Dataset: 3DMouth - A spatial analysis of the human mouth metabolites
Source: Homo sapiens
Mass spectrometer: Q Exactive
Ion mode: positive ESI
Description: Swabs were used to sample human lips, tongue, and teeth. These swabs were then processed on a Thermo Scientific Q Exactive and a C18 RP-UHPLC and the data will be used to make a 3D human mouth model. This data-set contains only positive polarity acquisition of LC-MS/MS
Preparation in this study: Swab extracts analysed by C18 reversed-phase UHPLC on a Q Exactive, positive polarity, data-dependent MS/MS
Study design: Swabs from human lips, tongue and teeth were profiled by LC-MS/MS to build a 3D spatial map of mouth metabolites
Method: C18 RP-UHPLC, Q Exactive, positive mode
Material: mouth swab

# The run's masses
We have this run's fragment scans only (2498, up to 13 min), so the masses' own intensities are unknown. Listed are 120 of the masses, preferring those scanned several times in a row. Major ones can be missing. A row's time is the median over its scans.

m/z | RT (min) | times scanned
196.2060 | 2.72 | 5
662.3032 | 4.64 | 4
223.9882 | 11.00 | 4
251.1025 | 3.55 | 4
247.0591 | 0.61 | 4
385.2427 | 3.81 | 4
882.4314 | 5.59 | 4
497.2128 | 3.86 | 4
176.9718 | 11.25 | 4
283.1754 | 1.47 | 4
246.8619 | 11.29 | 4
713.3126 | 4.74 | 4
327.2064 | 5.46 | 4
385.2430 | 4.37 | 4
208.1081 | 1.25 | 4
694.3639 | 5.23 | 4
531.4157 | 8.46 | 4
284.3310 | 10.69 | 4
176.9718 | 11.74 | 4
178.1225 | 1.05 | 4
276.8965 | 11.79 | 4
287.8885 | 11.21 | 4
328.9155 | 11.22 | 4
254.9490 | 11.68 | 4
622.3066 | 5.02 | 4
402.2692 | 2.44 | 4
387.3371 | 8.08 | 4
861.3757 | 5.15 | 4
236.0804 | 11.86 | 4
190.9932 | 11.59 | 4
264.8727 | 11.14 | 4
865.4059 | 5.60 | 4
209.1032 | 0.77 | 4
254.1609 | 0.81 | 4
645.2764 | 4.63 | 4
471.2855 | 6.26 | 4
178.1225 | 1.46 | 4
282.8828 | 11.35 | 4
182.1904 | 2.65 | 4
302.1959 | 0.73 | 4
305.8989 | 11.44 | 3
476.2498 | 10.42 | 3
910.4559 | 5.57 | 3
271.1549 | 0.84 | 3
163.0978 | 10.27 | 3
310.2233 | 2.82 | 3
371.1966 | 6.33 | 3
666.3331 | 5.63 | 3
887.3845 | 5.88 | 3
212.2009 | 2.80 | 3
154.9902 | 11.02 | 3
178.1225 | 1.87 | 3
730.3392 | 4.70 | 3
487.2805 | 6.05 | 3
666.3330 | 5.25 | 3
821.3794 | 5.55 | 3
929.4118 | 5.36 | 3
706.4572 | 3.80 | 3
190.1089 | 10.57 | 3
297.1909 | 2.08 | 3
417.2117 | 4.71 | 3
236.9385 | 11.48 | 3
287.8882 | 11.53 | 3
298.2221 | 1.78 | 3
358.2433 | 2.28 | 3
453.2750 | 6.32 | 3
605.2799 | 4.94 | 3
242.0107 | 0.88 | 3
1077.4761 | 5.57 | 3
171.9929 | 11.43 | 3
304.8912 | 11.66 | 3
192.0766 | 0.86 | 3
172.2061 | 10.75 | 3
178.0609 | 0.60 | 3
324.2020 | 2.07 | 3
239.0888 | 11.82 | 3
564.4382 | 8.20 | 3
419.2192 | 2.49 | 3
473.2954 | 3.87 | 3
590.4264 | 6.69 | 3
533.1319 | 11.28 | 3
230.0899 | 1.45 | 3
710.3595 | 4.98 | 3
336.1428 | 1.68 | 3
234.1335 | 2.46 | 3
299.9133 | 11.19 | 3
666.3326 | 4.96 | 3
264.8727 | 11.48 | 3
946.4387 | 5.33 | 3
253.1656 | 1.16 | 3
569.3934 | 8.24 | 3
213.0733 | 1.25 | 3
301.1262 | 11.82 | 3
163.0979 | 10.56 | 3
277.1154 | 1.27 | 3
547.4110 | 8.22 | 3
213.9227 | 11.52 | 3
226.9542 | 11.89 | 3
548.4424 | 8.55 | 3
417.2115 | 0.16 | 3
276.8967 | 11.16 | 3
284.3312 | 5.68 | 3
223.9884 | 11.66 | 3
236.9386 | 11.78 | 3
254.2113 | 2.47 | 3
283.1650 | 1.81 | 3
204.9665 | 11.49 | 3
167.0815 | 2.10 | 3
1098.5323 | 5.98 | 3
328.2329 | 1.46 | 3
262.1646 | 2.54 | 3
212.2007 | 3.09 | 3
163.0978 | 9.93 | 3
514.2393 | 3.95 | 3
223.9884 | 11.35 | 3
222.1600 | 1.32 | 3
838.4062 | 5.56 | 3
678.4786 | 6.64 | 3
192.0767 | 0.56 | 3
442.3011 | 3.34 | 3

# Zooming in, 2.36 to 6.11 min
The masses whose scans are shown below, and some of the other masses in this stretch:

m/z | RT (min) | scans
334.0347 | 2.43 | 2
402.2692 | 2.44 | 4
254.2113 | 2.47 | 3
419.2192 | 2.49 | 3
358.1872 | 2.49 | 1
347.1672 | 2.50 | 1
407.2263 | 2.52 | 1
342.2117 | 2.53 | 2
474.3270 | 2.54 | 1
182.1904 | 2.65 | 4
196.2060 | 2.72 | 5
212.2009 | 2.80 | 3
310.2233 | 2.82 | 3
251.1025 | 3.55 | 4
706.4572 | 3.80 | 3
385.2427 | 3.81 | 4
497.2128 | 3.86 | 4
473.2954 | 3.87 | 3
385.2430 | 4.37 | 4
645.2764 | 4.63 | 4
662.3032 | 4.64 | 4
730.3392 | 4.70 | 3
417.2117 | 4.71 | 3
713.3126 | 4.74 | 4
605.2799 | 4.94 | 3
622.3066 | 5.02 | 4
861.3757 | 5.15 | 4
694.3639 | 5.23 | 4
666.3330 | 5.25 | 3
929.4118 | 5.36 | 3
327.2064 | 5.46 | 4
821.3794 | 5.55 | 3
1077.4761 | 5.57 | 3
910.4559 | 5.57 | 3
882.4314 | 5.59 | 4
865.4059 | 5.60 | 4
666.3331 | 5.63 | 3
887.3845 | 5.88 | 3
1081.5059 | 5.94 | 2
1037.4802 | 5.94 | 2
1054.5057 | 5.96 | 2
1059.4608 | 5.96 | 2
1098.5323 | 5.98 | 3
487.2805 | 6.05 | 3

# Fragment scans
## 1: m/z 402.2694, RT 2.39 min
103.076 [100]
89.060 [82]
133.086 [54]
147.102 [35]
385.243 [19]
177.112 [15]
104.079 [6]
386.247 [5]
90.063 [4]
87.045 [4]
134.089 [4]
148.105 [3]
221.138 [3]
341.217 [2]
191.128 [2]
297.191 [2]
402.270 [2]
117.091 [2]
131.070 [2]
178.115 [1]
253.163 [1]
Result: Likely COCCOCCOCCOCCOCCOCCOCCOCCO (C17H36O9, [M+NH4]+). (p = 0.77). Likely class: Organooxygen compounds.
Peak assignments:
- 87.045: C4H7O2+
- 89.060: C4H9O2+
- 103.076: C5H11O2+ (*CCOCCOC)
- 147.102: C7H15O3+ (*CCOCCOCCOC)
- 177.112: C8H17O4+
- 385.243: C17H37O9+
- 402.270: C17H40NO9+ (precursor)
Possible structures for C17H36O9 [M+NH4]+ (probability):
- COCCOCCOCCOCCOCCOCCOCCOCCO 0.77
- other 0.23

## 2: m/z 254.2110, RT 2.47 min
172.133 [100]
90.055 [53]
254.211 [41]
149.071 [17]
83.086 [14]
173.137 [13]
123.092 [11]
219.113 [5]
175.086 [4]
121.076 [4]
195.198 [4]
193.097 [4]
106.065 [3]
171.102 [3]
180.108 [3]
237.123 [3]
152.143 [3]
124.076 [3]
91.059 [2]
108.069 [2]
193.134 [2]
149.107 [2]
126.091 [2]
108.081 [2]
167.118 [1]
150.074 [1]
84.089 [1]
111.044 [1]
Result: Ion formula probably C15H28NO2+. A better scan would help confirm this. (p = 0.90).
Peak assignments:
- 83.086: C6H11+
- 90.055: C3H8NO2+
- 172.133: C9H18NO2+
- 254.211: C15H28NO2+ (precursor)

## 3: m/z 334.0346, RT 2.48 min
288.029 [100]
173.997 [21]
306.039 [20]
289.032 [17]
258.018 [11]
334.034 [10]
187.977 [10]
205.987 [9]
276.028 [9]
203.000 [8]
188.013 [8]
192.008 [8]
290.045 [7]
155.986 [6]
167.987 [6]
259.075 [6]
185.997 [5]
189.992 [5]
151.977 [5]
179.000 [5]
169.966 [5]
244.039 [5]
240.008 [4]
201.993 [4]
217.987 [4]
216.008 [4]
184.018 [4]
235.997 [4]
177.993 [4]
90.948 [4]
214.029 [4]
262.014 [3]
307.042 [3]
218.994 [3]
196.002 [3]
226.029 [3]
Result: Likely iron adduct ion: FeC11H18O8+. (p = 0.80)

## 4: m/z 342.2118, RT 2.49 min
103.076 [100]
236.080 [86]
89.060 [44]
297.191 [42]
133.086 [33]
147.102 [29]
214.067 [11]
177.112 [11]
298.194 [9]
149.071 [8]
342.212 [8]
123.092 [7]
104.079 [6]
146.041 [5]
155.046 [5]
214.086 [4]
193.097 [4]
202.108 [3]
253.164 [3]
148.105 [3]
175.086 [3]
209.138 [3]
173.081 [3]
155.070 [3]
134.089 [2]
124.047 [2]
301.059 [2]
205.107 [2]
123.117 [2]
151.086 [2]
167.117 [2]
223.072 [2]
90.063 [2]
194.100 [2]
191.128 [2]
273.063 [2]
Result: C14H32NO8+; most likely C14H28O8 as [M+NH4]+. No structure assigned. A better scan would help confirm this. (p = 0.72).
Peak assignments:
- 89.060: C4H9O2+
- 103.076: C5H11O2+
- 147.102: C7H15O3+
- 177.112: C8H17O4+
- 297.191: C13H29O7+
- 342.212: C14H32NO8+ (precursor)
Possible structures for C14H28O8 [M+NH4]+ (probability):
- COCCOCCOCCOCCOCCOCCOC=O 0.24
- other 0.76

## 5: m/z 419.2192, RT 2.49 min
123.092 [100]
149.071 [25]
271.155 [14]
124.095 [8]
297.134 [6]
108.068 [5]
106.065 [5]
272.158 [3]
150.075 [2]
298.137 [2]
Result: [M+H]+ of C23H26N6O2; a weak lead is Cc1ccc(NC(=O)NC(C)c2ccccn2)cc1NC(=O)NC(C)c1ccccn1 or something close to it. (p = 0.51). Likely class: Benzene and substituted derivatives.
Peak assignments:
- 106.065: C7H8N+
- 123.092: C7H11N2+
- 149.071: C8H9N2O+
- 271.155: C15H19N4O+
- 297.134: C16H17N4O2+

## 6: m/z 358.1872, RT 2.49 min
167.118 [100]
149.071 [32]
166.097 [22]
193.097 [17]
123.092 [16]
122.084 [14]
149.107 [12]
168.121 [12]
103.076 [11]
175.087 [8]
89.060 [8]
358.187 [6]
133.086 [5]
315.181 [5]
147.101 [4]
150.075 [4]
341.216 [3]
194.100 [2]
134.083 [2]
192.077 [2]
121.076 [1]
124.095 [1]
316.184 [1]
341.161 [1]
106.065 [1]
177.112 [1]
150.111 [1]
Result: C18H24N5O3+; most likely C18H23N5O3 as [M+H]+. No structure assigned. (p = 0.86).
Peak assignments:
- 103.076: C5H11O2+
- 123.092: C7H11N2+
- 149.071: C8H9N2O+
- 149.107: C9H13N2+
- 166.097: C8H12N3O+
- 167.118: C9H15N2O+
- 175.087: C10H11N2O+
- 193.097: C10H13N2O2+
- 315.181: C17H23N4O2+
- 358.187: C18H24N5O3+ (precursor)

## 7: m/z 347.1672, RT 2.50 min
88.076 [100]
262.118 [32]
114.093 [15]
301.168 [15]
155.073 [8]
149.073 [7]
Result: Elutes with scan 4, and the two masses fit one molecule, C14H28O8, as [M+NH4]+ there and [M+Na]+ here. So this ion is probably C14H28NaO8+.

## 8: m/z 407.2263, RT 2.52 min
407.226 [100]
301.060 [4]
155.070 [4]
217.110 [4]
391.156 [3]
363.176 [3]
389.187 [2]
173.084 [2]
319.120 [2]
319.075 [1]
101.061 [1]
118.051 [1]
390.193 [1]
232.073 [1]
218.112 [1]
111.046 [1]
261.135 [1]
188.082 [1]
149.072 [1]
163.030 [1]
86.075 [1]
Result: Comes out with scan 1, and the two masses fit one molecule, C17H36O9, as [M+NH4]+ there and [M+Na]+ here. The ion is then C17H36NaO9+.

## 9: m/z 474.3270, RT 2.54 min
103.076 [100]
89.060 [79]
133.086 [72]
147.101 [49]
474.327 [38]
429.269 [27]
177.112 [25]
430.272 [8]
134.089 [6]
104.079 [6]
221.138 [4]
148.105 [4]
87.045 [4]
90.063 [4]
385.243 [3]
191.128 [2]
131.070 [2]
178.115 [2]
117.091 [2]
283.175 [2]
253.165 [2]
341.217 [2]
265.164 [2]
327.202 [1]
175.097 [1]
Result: C21H48NO10+; most likely C21H44O10 as [M+NH4]+. No structure assigned. (p = 0.91). Likely class: Organooxygen compounds. A better scan would help confirm this.
Peak assignments:
- 87.045: C4H7O2+
- 89.060: C4H9O2+
- 103.076: C5H11O2+
- 147.101: C7H15O3+
- 177.112: C8H17O4+
- 221.138: C10H21O5+
- 429.269: C19H41O10+
- 474.327: C21H48NO10+ (precursor)

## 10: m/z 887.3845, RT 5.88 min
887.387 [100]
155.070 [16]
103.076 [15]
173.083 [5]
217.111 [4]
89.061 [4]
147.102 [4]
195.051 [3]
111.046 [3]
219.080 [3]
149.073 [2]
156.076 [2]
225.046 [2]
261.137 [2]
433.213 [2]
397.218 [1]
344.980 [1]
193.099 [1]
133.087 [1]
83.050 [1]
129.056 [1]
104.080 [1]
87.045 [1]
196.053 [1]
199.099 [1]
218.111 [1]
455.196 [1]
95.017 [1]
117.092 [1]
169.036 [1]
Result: C40H64NaO20+; most likely C40H64O20 as [M+Na]+. No structure assigned. Another ion of the same compound would help confirm this. (p = 0.85).
Peak assignments:
- 83.050: C5H7O+
- 87.045: C4H7O2+
- 89.061: C4H9O2+
- 103.076: C5H11O2+
- 111.046: C6H7O2+
- 129.056: C6H9O3+
- 147.102: C7H15O3+
- 195.051: C6H11O7+
- 199.099: C10H15O4+
- 261.137: C12H21O6+
- 887.387: C40H64NaO20+ (precursor)

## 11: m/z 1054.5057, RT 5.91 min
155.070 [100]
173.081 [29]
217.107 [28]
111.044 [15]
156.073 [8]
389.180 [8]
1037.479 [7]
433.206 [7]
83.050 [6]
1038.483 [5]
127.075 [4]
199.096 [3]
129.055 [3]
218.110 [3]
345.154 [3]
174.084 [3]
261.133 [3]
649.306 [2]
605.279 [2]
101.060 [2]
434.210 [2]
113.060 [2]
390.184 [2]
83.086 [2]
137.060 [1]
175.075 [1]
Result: Ion formula probably C48H80NO24+. (p = 0.69).
Peak assignments:
- 83.050: C5H7O+
- 111.044: C6H7O2+
- 217.107: C10H17O5+
- 1037.479: C48H77O24+
- 1038.483: C47H76NO24+

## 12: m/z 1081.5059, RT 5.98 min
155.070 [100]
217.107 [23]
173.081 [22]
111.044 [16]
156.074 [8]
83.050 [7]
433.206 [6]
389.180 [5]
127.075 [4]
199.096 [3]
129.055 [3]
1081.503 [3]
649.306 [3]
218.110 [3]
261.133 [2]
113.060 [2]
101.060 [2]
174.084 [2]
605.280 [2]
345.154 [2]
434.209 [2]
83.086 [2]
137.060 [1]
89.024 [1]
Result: Ion formula probably C50H81O25+. (p = 0.56).
Peak assignments:
- 83.050: C5H7O+
- 111.044: C6H7O2+
- 127.075: C7H11O2+
- 217.107: C10H17O5+
- 1081.503: C50H81O25+ (precursor)

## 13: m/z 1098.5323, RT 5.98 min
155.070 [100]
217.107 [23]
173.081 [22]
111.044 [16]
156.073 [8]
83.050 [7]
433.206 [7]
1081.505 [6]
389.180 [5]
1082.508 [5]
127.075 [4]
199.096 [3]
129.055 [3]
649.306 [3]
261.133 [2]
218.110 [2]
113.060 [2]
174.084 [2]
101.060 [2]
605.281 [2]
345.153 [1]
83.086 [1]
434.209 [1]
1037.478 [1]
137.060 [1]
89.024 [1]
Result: C50H84NO25+; most likely C50H80O25 as [M+NH4]+. No structure assigned. (p = 0.75).
Peak assignments:
- 83.050: C5H7O+
- 111.044: C6H7O2+
- 127.075: C7H11O2+
- 217.107: C10H17O5+
- 1081.505: C50H81O25+
- 1082.508: C49H80NO25+

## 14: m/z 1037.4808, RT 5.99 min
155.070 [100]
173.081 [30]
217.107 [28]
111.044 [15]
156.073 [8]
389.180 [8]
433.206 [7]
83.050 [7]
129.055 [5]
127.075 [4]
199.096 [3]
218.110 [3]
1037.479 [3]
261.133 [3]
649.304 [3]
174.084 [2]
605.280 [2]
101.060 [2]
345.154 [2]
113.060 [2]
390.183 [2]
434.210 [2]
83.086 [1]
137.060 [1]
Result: Ion formula probably C48H77O24+. (p = 0.85).
Peak assignments:
- 83.050: C5H7O+
- 111.044: C6H7O2+
- 127.075: C7H11O2+
- 129.055: C6H9O3+
- 217.107: C10H17O5+
- 1037.479: C48H77O24+ (precursor)

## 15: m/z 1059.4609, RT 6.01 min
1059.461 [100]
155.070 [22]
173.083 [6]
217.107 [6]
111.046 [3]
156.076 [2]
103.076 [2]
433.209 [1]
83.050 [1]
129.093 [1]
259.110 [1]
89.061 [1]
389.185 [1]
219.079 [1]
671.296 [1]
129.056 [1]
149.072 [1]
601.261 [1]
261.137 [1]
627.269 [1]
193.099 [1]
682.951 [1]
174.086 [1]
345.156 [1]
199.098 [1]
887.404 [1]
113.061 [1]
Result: C48H76NaO24+; most likely C48H76O24 as [M+Na]+. No structure assigned. Another ion of the same compound would help confirm this. (p = 0.72).
Peak assignments:
- 83.050: C5H7O+
- 89.061: C4H9O2+
- 103.076: C5H11O2+
- 111.046: C6H7O2+
- 129.093: C7H13O2+
- 1059.461: C48H76NaO24+ (precursor)

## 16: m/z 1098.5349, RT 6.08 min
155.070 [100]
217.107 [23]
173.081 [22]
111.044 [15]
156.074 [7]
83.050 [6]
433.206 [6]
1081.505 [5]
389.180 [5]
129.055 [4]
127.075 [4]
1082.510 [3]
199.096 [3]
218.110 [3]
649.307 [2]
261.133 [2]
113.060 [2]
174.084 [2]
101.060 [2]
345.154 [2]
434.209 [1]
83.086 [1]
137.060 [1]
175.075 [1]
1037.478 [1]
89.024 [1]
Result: C50H84NO25+; most likely C50H80O25 as [M+NH4]+. No structure assigned. (p = 0.75).
Peak assignments:
- 83.050: C5H7O+
- 111.044: C6H7O2+
- 127.075: C7H11O2+
- 129.055: C6H9O3+
- 217.107: C10H17O5+
- 1081.505: C50H81O25+

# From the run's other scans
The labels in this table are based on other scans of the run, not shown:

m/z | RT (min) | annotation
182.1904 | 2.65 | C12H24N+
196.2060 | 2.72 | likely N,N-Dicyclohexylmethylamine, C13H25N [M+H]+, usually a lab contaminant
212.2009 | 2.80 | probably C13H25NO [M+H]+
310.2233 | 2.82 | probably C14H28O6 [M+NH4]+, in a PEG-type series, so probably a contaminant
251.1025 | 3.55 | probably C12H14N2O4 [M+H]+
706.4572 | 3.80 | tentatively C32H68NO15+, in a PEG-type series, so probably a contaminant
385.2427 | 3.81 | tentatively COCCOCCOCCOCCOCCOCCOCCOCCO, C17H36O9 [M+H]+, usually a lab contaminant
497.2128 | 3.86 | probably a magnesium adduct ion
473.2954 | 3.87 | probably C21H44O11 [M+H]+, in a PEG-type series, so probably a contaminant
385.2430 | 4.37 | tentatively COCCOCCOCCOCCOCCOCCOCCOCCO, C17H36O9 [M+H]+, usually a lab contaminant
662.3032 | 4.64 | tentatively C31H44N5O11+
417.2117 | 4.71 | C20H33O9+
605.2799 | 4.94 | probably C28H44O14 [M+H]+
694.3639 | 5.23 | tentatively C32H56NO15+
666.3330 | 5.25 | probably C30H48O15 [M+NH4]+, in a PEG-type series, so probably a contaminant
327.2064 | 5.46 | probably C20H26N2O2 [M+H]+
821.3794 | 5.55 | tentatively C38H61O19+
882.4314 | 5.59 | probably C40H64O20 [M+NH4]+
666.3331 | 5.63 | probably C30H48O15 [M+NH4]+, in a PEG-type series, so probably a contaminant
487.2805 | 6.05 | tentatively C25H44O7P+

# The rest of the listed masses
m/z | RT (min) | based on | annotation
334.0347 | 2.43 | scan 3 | probably an iron adduct ion
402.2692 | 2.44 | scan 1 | likely COCCOCCOCCOCCOCCOCCOCCOCCO, C17H36O9 [M+NH4]+, usually a lab contaminant
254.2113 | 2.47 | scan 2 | tentatively C15H28NO2+
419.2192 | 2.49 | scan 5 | tentatively Cc1ccc(NC(=O)NC(C)c2ccccn2)cc1NC(=O)NC(C)c1ccccn1 or an isomer, C23H26N6O2 [M+H]+
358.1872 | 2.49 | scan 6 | probably C18H23N5O3 [M+H]+
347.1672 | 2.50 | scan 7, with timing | probably [M+Na]+ of the molecule that gives 342.2117 (C14H28O8), in a PEG-type series, so probably a contaminant
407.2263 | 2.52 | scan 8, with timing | probably [M+Na]+ of the molecule that gives 402.2692 (likely COCCOCCOCCOCCOCCOCCOCCOCCO), usually a lab contaminant
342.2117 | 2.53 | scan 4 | probably C14H28O8 [M+NH4]+, in a PEG-type series, so probably a contaminant
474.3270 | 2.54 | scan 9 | probably C21H44O10 [M+NH4]+, in a PEG-type series, so probably a contaminant
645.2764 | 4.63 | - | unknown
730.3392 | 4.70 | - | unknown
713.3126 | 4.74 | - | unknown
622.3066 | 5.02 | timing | probably [M+NH4]+ of the molecule that gives 605.2799 (C28H44O14)
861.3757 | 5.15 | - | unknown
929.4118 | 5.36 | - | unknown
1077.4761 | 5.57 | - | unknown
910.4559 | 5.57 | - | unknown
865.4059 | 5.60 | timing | probably [M+H]+ of the molecule that gives 882.4314 (C40H64O20)
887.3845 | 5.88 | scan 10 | probably C40H64O20 [M+Na]+, in a PEG-type series, so probably a contaminant
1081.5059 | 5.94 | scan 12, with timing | probably [M+H]+ of the molecule that gives 1098.5323 (C50H80O25)
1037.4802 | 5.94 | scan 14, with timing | probably [M+H]+ of the molecule that gives 1059.4608 (C48H76O24)
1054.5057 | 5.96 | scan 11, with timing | probably [M+NH4]+ of the molecule that gives 1059.4608 (C48H76O24)
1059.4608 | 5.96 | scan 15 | probably C48H76O24 [M+Na]+
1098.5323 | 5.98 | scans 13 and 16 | probably C50H80O25 [M+NH4]+

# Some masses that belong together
- At 2.44 min, 2 masses probably come from one molecule, likely COCCOCCOCCOCCOCCOCCOCCOCCO (C17H36O9), usually a lab contaminant: 402.2692 [M+NH4]+ and 407.2263 [M+Na]+.
- At 2.53 min, 2 masses probably come from one molecule, C14H28O8, in a PEG-type series, so probably a contaminant: 342.2117 [M+NH4]+ and 347.1672 [M+Na]+.
- At 4.94 min, 2 masses probably come from one molecule, C28H44O14: 605.2799 [M+H]+ and 622.3066 [M+NH4]+.
- At 5.59 min, 2 masses probably come from one molecule, C40H64O20: 882.4314 [M+NH4]+ and 865.4059 [M+H]+.
- At 5.96 min, 3 masses probably come from one molecule, C48H76O24: 1059.4608 [M+Na]+, 1037.4802 [M+H]+ and 1054.5057 [M+NH4]+.
- At 5.98 min, 2 masses probably come from one molecule, C50H80O25: 1098.5323 [M+NH4]+ and 1081.5059 [M+H]+.